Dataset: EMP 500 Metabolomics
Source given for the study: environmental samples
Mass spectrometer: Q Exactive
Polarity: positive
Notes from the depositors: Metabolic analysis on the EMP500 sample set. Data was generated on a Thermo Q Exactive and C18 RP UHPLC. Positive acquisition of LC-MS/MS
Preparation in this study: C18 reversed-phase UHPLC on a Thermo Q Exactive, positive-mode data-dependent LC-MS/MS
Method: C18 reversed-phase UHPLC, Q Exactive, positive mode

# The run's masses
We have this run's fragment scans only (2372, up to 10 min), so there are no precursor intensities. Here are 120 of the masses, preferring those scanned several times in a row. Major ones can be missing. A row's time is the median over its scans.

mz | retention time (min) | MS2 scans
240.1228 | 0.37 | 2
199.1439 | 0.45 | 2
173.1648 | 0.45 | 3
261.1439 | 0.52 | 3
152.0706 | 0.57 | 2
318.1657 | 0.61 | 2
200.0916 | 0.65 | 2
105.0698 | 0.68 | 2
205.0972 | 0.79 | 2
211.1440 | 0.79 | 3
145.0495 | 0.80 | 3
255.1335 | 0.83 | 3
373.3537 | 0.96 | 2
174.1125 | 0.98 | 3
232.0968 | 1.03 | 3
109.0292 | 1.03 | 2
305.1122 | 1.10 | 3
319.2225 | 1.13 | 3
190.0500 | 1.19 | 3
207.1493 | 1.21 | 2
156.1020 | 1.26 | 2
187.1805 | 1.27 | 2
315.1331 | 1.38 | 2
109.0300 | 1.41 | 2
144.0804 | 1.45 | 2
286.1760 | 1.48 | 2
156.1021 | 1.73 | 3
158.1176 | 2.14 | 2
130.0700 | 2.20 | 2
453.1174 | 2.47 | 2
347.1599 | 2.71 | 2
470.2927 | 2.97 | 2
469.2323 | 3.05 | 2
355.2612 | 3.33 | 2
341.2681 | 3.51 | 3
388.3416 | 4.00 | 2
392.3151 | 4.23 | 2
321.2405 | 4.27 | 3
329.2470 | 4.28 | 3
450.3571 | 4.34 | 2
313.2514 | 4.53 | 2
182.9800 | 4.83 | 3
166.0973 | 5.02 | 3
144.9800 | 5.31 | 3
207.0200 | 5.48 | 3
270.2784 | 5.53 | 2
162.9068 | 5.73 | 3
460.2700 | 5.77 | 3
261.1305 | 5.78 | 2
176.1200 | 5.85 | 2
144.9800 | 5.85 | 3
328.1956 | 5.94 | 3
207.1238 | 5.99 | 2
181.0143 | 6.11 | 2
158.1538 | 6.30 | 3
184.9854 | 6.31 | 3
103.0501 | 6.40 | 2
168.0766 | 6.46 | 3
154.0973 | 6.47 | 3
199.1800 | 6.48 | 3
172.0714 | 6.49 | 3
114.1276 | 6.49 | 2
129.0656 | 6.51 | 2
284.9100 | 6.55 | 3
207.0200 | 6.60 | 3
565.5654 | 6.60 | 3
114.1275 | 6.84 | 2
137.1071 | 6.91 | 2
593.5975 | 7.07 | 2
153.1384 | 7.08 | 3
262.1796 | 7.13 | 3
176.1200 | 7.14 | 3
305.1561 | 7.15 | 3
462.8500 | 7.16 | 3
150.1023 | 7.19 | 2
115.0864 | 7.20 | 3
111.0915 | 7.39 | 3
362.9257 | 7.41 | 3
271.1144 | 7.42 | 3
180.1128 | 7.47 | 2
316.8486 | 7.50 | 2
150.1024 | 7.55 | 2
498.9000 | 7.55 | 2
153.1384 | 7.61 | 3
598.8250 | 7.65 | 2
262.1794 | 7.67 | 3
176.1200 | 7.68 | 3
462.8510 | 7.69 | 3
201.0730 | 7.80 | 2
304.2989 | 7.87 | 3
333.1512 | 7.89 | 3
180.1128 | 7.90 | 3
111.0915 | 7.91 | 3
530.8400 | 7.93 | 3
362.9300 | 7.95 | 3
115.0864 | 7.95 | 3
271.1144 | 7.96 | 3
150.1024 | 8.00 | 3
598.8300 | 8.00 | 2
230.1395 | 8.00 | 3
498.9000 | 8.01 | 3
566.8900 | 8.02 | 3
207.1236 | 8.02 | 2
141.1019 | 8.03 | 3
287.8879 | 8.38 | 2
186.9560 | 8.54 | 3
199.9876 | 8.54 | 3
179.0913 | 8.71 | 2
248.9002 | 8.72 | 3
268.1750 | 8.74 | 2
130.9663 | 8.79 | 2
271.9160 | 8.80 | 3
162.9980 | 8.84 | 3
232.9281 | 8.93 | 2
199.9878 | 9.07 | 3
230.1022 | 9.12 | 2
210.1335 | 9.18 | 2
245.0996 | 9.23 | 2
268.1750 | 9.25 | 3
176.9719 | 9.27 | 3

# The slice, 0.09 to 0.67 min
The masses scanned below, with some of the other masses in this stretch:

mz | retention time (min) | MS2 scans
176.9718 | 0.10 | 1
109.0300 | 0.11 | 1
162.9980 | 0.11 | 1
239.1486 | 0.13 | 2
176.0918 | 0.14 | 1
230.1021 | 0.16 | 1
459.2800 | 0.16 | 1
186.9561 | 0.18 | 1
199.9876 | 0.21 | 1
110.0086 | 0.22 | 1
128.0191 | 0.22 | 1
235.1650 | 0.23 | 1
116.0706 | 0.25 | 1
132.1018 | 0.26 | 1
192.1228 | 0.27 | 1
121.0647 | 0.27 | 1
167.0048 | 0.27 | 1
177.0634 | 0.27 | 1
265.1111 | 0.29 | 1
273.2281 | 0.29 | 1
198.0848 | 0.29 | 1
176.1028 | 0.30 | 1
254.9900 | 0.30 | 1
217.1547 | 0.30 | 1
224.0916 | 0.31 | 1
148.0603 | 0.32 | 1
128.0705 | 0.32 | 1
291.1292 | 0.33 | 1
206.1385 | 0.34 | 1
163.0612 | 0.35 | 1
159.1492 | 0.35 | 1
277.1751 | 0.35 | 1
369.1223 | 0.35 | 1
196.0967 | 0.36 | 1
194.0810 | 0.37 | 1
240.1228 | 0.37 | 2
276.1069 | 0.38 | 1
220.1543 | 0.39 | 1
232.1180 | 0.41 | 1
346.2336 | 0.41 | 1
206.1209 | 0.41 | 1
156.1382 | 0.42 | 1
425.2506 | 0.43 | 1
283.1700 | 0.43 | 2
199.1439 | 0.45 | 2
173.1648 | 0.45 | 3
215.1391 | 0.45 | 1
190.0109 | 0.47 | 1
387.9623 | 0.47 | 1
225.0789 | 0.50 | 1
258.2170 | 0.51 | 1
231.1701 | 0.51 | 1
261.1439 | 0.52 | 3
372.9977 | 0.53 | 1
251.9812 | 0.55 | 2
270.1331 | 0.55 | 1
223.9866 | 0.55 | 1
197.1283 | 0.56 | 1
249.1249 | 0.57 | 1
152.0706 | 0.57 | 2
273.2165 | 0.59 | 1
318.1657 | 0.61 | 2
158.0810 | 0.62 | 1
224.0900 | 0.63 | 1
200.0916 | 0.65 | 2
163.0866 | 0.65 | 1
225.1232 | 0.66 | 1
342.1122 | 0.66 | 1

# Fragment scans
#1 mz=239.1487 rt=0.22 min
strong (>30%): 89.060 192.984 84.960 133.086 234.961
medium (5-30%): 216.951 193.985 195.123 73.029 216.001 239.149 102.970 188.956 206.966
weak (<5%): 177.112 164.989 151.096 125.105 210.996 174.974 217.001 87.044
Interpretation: Likely pentaethylene glycol, OCCOCCOCCOCCOCCO (C10H22O6, [M+H]+). Much of the strong signal is not assigned to this ion.

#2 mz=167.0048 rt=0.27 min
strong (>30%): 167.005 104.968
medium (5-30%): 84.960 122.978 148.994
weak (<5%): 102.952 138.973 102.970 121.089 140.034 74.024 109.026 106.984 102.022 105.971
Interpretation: Likely inorganic or metal-containing ion.

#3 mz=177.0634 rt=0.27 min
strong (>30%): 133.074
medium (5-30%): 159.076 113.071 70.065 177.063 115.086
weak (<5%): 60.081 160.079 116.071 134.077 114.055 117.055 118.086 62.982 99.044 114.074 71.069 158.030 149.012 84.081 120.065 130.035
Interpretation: Likely formula C7H10N2O2 ([M+Na]+, ion C7H10N2NaO2+).
Peak assignments:
- m/z 70.065 C4H8N+
- m/z 113.071 C5H9N2O+ (C2HNaO lost)
- m/z 133.074 C6H10N2Na+ (CO2 lost)
- m/z 177.063 C7H10N2NaO2+ precursor

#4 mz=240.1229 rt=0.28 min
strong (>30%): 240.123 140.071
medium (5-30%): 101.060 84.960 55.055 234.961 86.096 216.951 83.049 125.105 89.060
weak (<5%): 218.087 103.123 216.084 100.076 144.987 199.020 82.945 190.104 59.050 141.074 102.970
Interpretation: Tentative composition C12H18NO4+.
Peak assignments:
- m/z 55.055 C4H7+
- m/z 83.049 C5H7O+
- m/z 86.096 C5H12N+
- m/z 89.060 C4H9O2+
- m/z 100.076 C5H10NO+
- m/z 101.060 C5H9O2+
- m/z 140.071 C7H10NO2+
- m/z 240.123 C12H18NO4+ precursor

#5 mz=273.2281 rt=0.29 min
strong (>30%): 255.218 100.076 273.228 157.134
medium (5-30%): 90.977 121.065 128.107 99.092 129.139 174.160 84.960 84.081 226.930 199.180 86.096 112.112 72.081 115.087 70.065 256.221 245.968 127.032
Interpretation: Likely formula C13H28N4O2 ([M+H]+, ion C13H29N4O2+). Likely class: Carboxylic acids and derivatives.
Peak assignments:
- m/z 70.065 C4H8N+
- m/z 72.081 C4H10N+
- m/z 84.081 C5H10N+
- m/z 86.096 C5H12N+
- m/z 99.092 C5H11N2+
- m/z 100.076 C5H10NO+
- m/z 112.112 C7H14N+
- m/z 115.087 C5H11N2O+
- m/z 121.065 C8H9O+
- m/z 128.107 C7H14NO+
- m/z 129.139 C7H17N2+
- m/z 157.134 C8H17N2O+
- m/z 174.160 C8H20N3O+ (C5H9NO lost)
- m/z 199.180 C11H23N2O+ (C2H6N2O lost)
- m/z 255.218 C13H27N4O+ (H2O lost)
- m/z 273.228 C13H29N4O2+ precursor

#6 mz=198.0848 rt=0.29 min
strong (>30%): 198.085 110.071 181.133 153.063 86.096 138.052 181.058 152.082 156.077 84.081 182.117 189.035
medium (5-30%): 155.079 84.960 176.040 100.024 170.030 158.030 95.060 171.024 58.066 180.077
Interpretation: Tentatively Citrulline, NC(=O)NCCCC(N)C(=O)O (C6H13N3O3, [M+Na]+). Likely class: Carboxylic acids and derivatives. This scan alone may not settle the call.
Peak assignments:
- m/z 58.066 C3H8N+
- m/z 84.081 C5H10N+
- m/z 86.096 C5H12N+
- m/z 95.060 C5H7N2+
- m/z 110.071 C5H8N3+
- m/z 138.052 C5H9NNaO2+ (CH4N2O lost)
- m/z 153.063 C5H10N2NaO2+ (CH3NO lost)
- m/z 155.079 C5H12N2NaO2+ (HNCO lost)
- m/z 156.077 C6H10N3O2+
- m/z 181.058 C6H10N2NaO3+ (NH3 lost)
- m/z 198.085 C6H13N3NaO3+ precursor
Chance of each structure for C6H13N3O3 [M+Na]+:
- Citrulline, NC(=O)NCCCC(N)C(=O)O (61%)
- none of these (39%)

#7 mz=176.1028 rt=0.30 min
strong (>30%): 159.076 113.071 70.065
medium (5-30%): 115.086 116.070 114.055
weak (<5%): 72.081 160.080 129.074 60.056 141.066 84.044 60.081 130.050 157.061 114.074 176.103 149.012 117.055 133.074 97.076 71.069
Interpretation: Elutes with scan 6, and the two masses fit one molecule, C6H13N3O3, as [M+Na]+ there and [M+H]+ here. Citrulline, C6H13N3O3, [M+H]+, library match (level 2). SMILES N=C(O)NCCCC(N)C(=O)O.
Peak assignments:
- m/z 70.065 C4H8N+
- m/z 97.076 C5H9N2+ (CH5NO3 lost)
- m/z 113.071 C5H9N2O+ (CH5NO2 lost)
- m/z 114.055 C5H8NO2+ (CH6N2O lost)
- m/z 115.086 C5H11N2O+ (CH3NO2 lost)
- m/z 116.070 C5H10NO2+ (*CCCC(N)C(=O)O)
- m/z 141.066 C6H9N2O2+ (H2O + NH3 lost)
- m/z 159.076 C6H11N2O3+ (NH3 lost)
- m/z 176.103 C6H14N3O3+ precursor

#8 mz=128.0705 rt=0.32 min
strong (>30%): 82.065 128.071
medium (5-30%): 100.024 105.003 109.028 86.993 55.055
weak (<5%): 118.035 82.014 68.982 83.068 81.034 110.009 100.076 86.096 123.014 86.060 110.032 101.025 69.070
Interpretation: Tentative composition C6H10NO2+.
Peak assignments:
- m/z 55.055 C4H7+ (C2H3NO2 lost)
- m/z 82.065 C5H8N+ (CH2O2 lost)
- m/z 128.071 C6H10NO2+ precursor

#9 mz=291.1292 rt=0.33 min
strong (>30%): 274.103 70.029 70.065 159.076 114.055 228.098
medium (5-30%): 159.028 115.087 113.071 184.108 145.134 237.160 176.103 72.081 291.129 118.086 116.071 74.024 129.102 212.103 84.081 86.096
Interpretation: Likely NC(=O)NCCCC(NC(=O)CC(N)C(=O)O)C(=O)O (C10H18N4O6, [M+H]+).
Peak assignments:
- m/z 70.029 C3H4NO+
- m/z 70.065 C4H8N+
- m/z 72.081 C4H10N+
- m/z 74.024 C2H4NO2+
- m/z 84.081 C5H10N+
- m/z 86.096 C5H12N+
- m/z 113.071 C5H9N2O+
- m/z 114.055 C5H8NO2+
- m/z 115.087 C5H11N2O+
- m/z 116.071 C5H10NO2+
- m/z 118.086 C5H12NO2+
- m/z 129.102 C6H13N2O+
- m/z 145.134 C7H17N2O+
- m/z 159.076 C6H11N2O3+ (*C(CCCNC(N)=O)C(=O)O)
- m/z 176.103 C6H14N3O3+ (*NC(CCCNC(N)=O)C(=O)O)
- m/z 184.108 C8H14N3O2+
- m/z 212.103 C9H14N3O3+ (CH5NO3 lost)
- m/z 228.098 C9H14N3O4+ (CH5NO2 lost)
- m/z 274.103 C10H16N3O6+ (NH3 lost)
- m/z 291.129 C10H19N4O6+ precursor
Chance of each structure for C10H18N4O6 [M+H]+:
- NC(=O)NCCCC(NC(=O)CC(N)C(=O)O)C(=O)O (74%)
- none of these (26%)

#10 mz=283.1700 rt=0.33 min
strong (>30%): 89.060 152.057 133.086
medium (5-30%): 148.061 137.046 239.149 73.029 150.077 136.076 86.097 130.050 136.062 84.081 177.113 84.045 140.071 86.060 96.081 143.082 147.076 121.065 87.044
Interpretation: Low-mass fragments fit 96.081 C6H10N+, 89.060 C4H9O2+, 87.044 C4H7O2+, 86.097 C5H12N+, 84.081 C5H10N+, 73.029 C3H5O2+. Often a marker: 89.060 (polyethylene glycol unit); isomers are possible.

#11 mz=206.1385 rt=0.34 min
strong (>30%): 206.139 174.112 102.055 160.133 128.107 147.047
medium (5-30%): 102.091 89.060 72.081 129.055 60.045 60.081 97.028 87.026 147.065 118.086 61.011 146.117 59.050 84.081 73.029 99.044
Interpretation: Likely formula C9H19NO4 ([M+H]+, ion C9H20NO4+).
Peak assignments:
- m/z 59.050 C3H7O+
- m/z 60.045 C2H6NO+
- m/z 60.081 C3H10N+
- m/z 72.081 C4H10N+
- m/z 73.029 C3H5O2+
- m/z 84.081 C5H10N+
- m/z 89.060 C4H9O2+
- m/z 97.028 C5H5O2+
- m/z 99.044 C5H7O2+
- m/z 102.055 C4H8NO2+
- m/z 102.091 C5H12NO+
- m/z 118.086 C5H12NO2+ (C4H8O2 lost)
- m/z 128.107 C7H14NO+ (C2H6O3 lost)
- m/z 129.055 C6H9O3+
- m/z 146.117 C7H16NO2+ (C2H4O2 lost)
- m/z 147.065 C6H11O4+ (C3H9N lost)
- m/z 160.133 C8H18NO2+ (CH2O2 lost)
- m/z 174.112 C8H16NO3+ (CH4O lost)
- m/z 206.139 C9H20NO4+ precursor

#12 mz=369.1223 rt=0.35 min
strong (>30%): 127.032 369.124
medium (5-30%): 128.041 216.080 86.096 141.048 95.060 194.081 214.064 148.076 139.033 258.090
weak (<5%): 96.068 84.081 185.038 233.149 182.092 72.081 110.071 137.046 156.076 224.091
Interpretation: Low-mass fragments fit 95.060 C5H7N2+, 86.096 C5H12N+. Often a marker: 86.096 (leucine or isoleucine immonium); isomers are possible. Candidate ion formulas, none certain: C15H21N4O5S+, score 0.22.

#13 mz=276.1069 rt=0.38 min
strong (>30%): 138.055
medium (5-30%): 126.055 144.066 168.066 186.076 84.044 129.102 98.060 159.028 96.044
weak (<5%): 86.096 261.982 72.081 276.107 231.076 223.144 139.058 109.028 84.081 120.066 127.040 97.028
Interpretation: Likely N-Acetylmuramic Acid, CC(=O)NC1C(O)OC(CO)C(O)C1OC(C)C(=O)O (C11H19NO8, [M+H-H2O]+). Likely class: Organooxygen compounds.
Peak assignments:
- m/z 84.044 C4H6NO+
- m/z 96.044 C5H6NO+
- m/z 98.060 C5H8NO+
- m/z 126.055 C6H8NO2+
- m/z 138.055 C7H8NO2+
- m/z 144.066 C6H10NO3+
- m/z 159.028 C6H7O5+
- m/z 168.066 C8H10NO3+
- m/z 186.076 C8H12NO4+ (C3H6O3 lost)
- m/z 276.107 C11H18NO7+ precursor
Chance of each structure:
- N-Acetylmuramic Acid, CC(=O)NC1C(O)OC(CO)C(O)C1OC(C)C(=O)O as [M+H-H2O]+ (76%)
- CC(O)=NC1C2OCC(O2)C(O)C1OC(C)C(=O)O as [M+H]+ (13%)
- none of these (11%)

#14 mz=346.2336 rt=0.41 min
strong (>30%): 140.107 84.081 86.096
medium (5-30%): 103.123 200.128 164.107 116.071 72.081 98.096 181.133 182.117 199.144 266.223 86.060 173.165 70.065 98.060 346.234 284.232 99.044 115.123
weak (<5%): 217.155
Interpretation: Low-mass fragments fit 116.071 C5H10NO2+, 115.123 C6H15N2+, 103.123 C5H15N2+, 98.096 C6H12N+, 86.096 C5H12N+, 86.060 C4H8NO+, 84.081 C5H10N+, 72.081 C4H10N+, 70.065 C4H8N+. Often a marker: 86.096 (leucine or isoleucine immonium), 84.081 (lysine or pipecolate immonium); isomers are possible. Candidate ion formulas, none certain: C16H32N3O5+, score 0.33.

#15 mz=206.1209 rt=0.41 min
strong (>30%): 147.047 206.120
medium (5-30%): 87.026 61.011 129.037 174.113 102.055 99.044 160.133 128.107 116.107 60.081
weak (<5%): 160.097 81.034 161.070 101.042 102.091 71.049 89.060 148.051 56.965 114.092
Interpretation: Mass differences fit C3H9N to 147.047. Candidate ion formulas, none certain: C9H20NO2S+, score 0.72. Top candidate: [M+H]+ of C9H19NO2S. Assuming C9H20NO2S+: fragment formulas: 160.133 C8H18NO2+, 147.047 C6H11O2S+, 129.037 C6H9OS+, 128.107 C7H14NO+, 116.107 C6H14NO+, 102.055 C4H8NO2+, 99.044 C5H7O2+, 87.026 C4H7S+, 81.034 C5H5O+, 61.011 C2H5S+, 60.081 C3H10N+.

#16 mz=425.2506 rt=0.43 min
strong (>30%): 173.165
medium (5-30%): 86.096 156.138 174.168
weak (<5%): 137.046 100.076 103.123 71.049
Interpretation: Low-mass fragments fit 86.096 C5H12N+. Often a marker: 86.096 (leucine or isoleucine immonium); isomers are possible.

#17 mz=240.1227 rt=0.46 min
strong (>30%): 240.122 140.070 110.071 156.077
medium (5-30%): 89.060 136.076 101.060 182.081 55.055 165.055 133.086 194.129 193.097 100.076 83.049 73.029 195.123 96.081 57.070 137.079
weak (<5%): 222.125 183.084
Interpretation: Ion formula C12H18NO4+; adduct and structure open. This scan alone may not settle the call.
Peak assignments:
- m/z 55.055 C4H7+
- m/z 57.070 C4H9+
- m/z 73.029 C3H5O2+
- m/z 83.049 C5H7O+
- m/z 89.060 C4H9O2+
- m/z 96.081 C6H10N+
- m/z 100.076 C5H10NO+
- m/z 101.060 C5H9O2+
- m/z 133.086 C6H13O3+
- m/z 136.076 C8H10NO+
- m/z 140.070 C7H10NO2+
- m/z 165.055 C9H9O3+ (C3H9NO lost)
- m/z 182.081 C9H12NO3+ (C3H6O lost)
- m/z 240.122 C12H18NO4+ precursor
Chance of each structure for C12H17NO4 [M+H]+:
- CCc1c(O)c(=O)ccn1CCCCC(=O)O (in silico) (16%)
- none of these (84%)

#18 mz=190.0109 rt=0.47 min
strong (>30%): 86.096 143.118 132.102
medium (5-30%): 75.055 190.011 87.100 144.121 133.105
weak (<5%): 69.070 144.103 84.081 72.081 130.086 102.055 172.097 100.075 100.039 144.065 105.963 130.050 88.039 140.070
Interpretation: Unknown.

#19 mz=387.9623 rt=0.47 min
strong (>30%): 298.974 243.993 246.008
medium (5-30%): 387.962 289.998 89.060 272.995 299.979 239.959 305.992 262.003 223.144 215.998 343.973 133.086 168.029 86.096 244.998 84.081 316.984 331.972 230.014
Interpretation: Likely iron adduct ion: FeC14H8N2O8+.

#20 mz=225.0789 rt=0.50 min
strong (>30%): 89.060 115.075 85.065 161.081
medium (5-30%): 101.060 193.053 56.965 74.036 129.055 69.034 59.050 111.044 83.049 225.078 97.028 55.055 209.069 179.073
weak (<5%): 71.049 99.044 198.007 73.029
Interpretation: Likely formula C8H16O5S ([M+H]+, ion C8H17O5S+).
Peak assignments:
- m/z 55.055 C4H7+
- m/z 59.050 C3H7O+
- m/z 69.034 C4H5O+
- m/z 71.049 C4H7O+
- m/z 73.029 C3H5O2+
- m/z 83.049 C5H7O+
- m/z 85.065 C5H9O+
- m/z 89.060 C4H9O2+
- m/z 97.028 C5H5O2+
- m/z 99.044 C5H7O2+
- m/z 101.060 C5H9O2+
- m/z 111.044 C6H7O2+
- m/z 115.075 C6H11O2+
- m/z 129.055 C6H9O3+
- m/z 161.081 C7H13O4+ (CH4OS lost)
- m/z 179.073 C7H15O3S+ (CH2O2 lost)
- m/z 193.053 C7H13O4S+ (CH4O lost)
- m/z 225.078 C8H17O5S+ precursor

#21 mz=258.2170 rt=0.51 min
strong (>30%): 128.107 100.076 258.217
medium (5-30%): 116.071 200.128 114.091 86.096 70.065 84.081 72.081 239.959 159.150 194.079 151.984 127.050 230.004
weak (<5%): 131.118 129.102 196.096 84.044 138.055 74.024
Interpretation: Likely formula C13H27N3O2 ([M+H]+, ion C13H28N3O2+).
Peak assignments:
- m/z 70.065 C4H8N+
- m/z 72.081 C4H10N+
- m/z 84.044 C4H6NO+
- m/z 84.081 C5H10N+
- m/z 86.096 C5H12N+
- m/z 100.076 C5H10NO+
- m/z 114.091 C6H12NO+
- m/z 116.071 C5H10NO2+
- m/z 127.050 C5H7N2O2+
- m/z 128.107 C7H14NO+
- m/z 129.102 C6H13N2O+
- m/z 131.118 C6H15N2O+
- m/z 159.150 C8H19N2O+ (C5H9NO lost)
- m/z 258.217 C13H28N3O2+ precursor
Chance of each structure for C13H27N3O2 [M+H]+:
- CCCC(=O)NCCCCNCCCNC(C)=O (in silico) (12%)
- CCCC(=O)NCCCNCCCCNC(C)=O (in silico) (7%)
- none of these (81%)

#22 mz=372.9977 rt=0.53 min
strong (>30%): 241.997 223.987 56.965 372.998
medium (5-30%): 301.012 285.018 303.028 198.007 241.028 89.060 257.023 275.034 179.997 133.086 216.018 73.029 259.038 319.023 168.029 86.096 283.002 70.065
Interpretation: Low-mass fragments fit 89.060 C4H9O2+, 86.096 C5H12N+, 73.029 C3H5O2+, 70.065 C4H8N+.

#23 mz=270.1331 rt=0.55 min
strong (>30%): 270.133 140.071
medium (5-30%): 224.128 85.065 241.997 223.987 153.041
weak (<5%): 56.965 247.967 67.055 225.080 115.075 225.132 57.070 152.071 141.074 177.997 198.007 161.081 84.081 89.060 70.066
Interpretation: Tentative composition C13H20NO5+.
Peak assignments:
- m/z 67.055 C5H7+
- m/z 85.065 C5H9O+
- m/z 115.075 C6H11O2+
- m/z 140.071 C7H10NO2+
- m/z 224.128 C12H18NO3+ (CH2O2 lost)
- m/z 270.133 C13H20NO5+ precursor

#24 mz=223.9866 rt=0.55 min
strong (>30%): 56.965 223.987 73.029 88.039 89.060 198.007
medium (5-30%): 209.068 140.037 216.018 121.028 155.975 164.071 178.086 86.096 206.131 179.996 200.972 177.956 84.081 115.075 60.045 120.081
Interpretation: Likely inorganic or metal-containing ion. This scan alone may not settle the call.

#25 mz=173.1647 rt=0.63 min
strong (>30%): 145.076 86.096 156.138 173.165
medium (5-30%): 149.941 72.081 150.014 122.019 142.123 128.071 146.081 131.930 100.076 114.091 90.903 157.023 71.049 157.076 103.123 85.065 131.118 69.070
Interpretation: Likely formula C9H20N2O ([M+H]+, ion C9H21N2O+).
Peak assignments:
- m/z 69.070 C5H9+
- m/z 71.049 C4H7O+
- m/z 72.081 C4H10N+
- m/z 85.065 C5H9O+ (C4H12N2 lost)
- m/z 86.096 C5H12N+ (C4H9NO lost)
- m/z 100.076 C5H10NO+ (C4H11N lost)
- m/z 103.123 C5H15N2+ (C4H6O lost)
- m/z 114.091 C6H12NO+ (C3H9N lost)
- m/z 131.118 C6H15N2O+ (C3H6 lost)
- m/z 142.123 C8H16NO+ (CH5N lost)
- m/z 156.138 C9H18NO+ (NH3 lost)
- m/z 173.165 C9H21N2O+ precursor

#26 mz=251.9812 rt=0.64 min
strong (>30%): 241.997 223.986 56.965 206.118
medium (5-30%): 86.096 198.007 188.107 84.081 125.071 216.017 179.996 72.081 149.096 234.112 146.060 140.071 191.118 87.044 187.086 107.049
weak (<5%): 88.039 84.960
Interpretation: Mass differences fit CO to 223.986.

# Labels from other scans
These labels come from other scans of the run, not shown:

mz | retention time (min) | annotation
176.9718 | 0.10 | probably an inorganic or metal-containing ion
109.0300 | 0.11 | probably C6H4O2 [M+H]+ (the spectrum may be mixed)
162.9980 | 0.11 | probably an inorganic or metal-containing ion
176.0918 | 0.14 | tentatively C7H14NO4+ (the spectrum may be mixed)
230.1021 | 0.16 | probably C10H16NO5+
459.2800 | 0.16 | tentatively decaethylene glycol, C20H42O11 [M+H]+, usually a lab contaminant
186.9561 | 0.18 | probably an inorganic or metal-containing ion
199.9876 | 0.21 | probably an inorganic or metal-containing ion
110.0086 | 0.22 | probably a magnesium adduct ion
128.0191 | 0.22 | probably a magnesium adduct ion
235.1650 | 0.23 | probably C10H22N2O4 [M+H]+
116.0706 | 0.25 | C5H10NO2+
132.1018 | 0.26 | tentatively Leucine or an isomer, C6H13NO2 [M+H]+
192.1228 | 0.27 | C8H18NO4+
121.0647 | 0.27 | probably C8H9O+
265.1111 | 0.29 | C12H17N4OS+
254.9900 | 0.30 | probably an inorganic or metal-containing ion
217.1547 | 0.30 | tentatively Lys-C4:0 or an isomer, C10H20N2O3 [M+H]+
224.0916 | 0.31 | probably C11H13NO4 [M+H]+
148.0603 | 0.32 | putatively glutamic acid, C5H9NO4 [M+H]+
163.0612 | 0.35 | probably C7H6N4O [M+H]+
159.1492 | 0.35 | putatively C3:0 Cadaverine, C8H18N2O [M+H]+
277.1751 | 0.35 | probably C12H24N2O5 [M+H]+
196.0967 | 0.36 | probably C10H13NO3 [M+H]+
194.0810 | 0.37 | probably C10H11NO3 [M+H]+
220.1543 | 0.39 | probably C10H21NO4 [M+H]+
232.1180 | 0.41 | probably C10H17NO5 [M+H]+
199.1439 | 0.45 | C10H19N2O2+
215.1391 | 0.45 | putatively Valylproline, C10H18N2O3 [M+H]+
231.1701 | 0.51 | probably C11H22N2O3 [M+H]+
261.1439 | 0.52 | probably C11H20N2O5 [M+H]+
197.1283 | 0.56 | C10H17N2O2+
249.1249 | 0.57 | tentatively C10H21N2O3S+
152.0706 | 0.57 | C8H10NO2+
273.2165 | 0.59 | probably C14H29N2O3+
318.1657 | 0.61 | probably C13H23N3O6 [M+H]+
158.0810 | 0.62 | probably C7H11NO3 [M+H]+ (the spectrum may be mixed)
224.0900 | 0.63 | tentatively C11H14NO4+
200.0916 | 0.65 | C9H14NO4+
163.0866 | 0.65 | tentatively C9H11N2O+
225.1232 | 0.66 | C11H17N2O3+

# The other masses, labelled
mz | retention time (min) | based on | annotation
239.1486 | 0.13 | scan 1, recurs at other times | likely pentaethylene glycol, C10H22O6 [M+H]+ (the spectrum may be mixed), usually a lab contaminant (perhaps background, or a peak's tail)
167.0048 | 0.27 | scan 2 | probably an inorganic or metal-containing ion
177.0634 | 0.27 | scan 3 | probably C7H10N2O2 [M+Na]+
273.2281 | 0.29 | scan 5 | probably C13H28N4O2 [M+H]+
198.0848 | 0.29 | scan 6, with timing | probably [M+Na]+ of the molecule that gives 176.1028 (putatively Citrulline)
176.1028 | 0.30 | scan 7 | putatively Citrulline, C6H13N3O3 [M+H]+
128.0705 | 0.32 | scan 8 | tentatively C6H10NO2+
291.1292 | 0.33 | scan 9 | likely NC(=O)NCCCC(NC(=O)CC(N)C(=O)O)C(=O)O, C10H18N4O6 [M+H]+
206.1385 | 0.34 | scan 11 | probably C9H19NO4 [M+H]+
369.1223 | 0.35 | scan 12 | unknown
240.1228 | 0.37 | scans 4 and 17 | tentatively C12H18NO4+
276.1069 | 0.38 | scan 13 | likely N-Acetylmuramic Acid, C11H19NO8 [M+H-H2O]+
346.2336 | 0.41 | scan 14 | unknown
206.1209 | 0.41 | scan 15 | unknown
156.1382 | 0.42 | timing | probably [M+H-NH3]+ of the molecule that gives 173.1648 (C9H20N2O)
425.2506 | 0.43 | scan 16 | unknown
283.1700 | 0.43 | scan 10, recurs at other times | unknown (perhaps background, or a peak's tail)
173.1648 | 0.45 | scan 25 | probably C9H20N2O [M+H]+
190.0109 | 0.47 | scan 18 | unknown
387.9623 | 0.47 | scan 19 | probably an iron adduct ion
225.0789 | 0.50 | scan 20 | probably C8H16O5S [M+H]+
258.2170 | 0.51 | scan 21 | probably C13H27N3O2 [M+H]+
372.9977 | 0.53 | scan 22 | unknown
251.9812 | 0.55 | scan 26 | unknown
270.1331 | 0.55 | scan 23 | tentatively C13H20NO5+
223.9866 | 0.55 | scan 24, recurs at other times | probably an inorganic or metal-containing ion (perhaps background, or a peak's tail)
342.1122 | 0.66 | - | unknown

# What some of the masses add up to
- At 0.30 min, 2 masses probably come from one molecule, putatively Citrulline (C6H13N3O3): 176.1028 [M+H]+ and 198.0848 [M+Na]+.
- At 0.45 min, 2 masses probably come from one molecule, C9H20N2O: 173.1648 [M+H]+ and 156.1382 [M+H-NH3]+.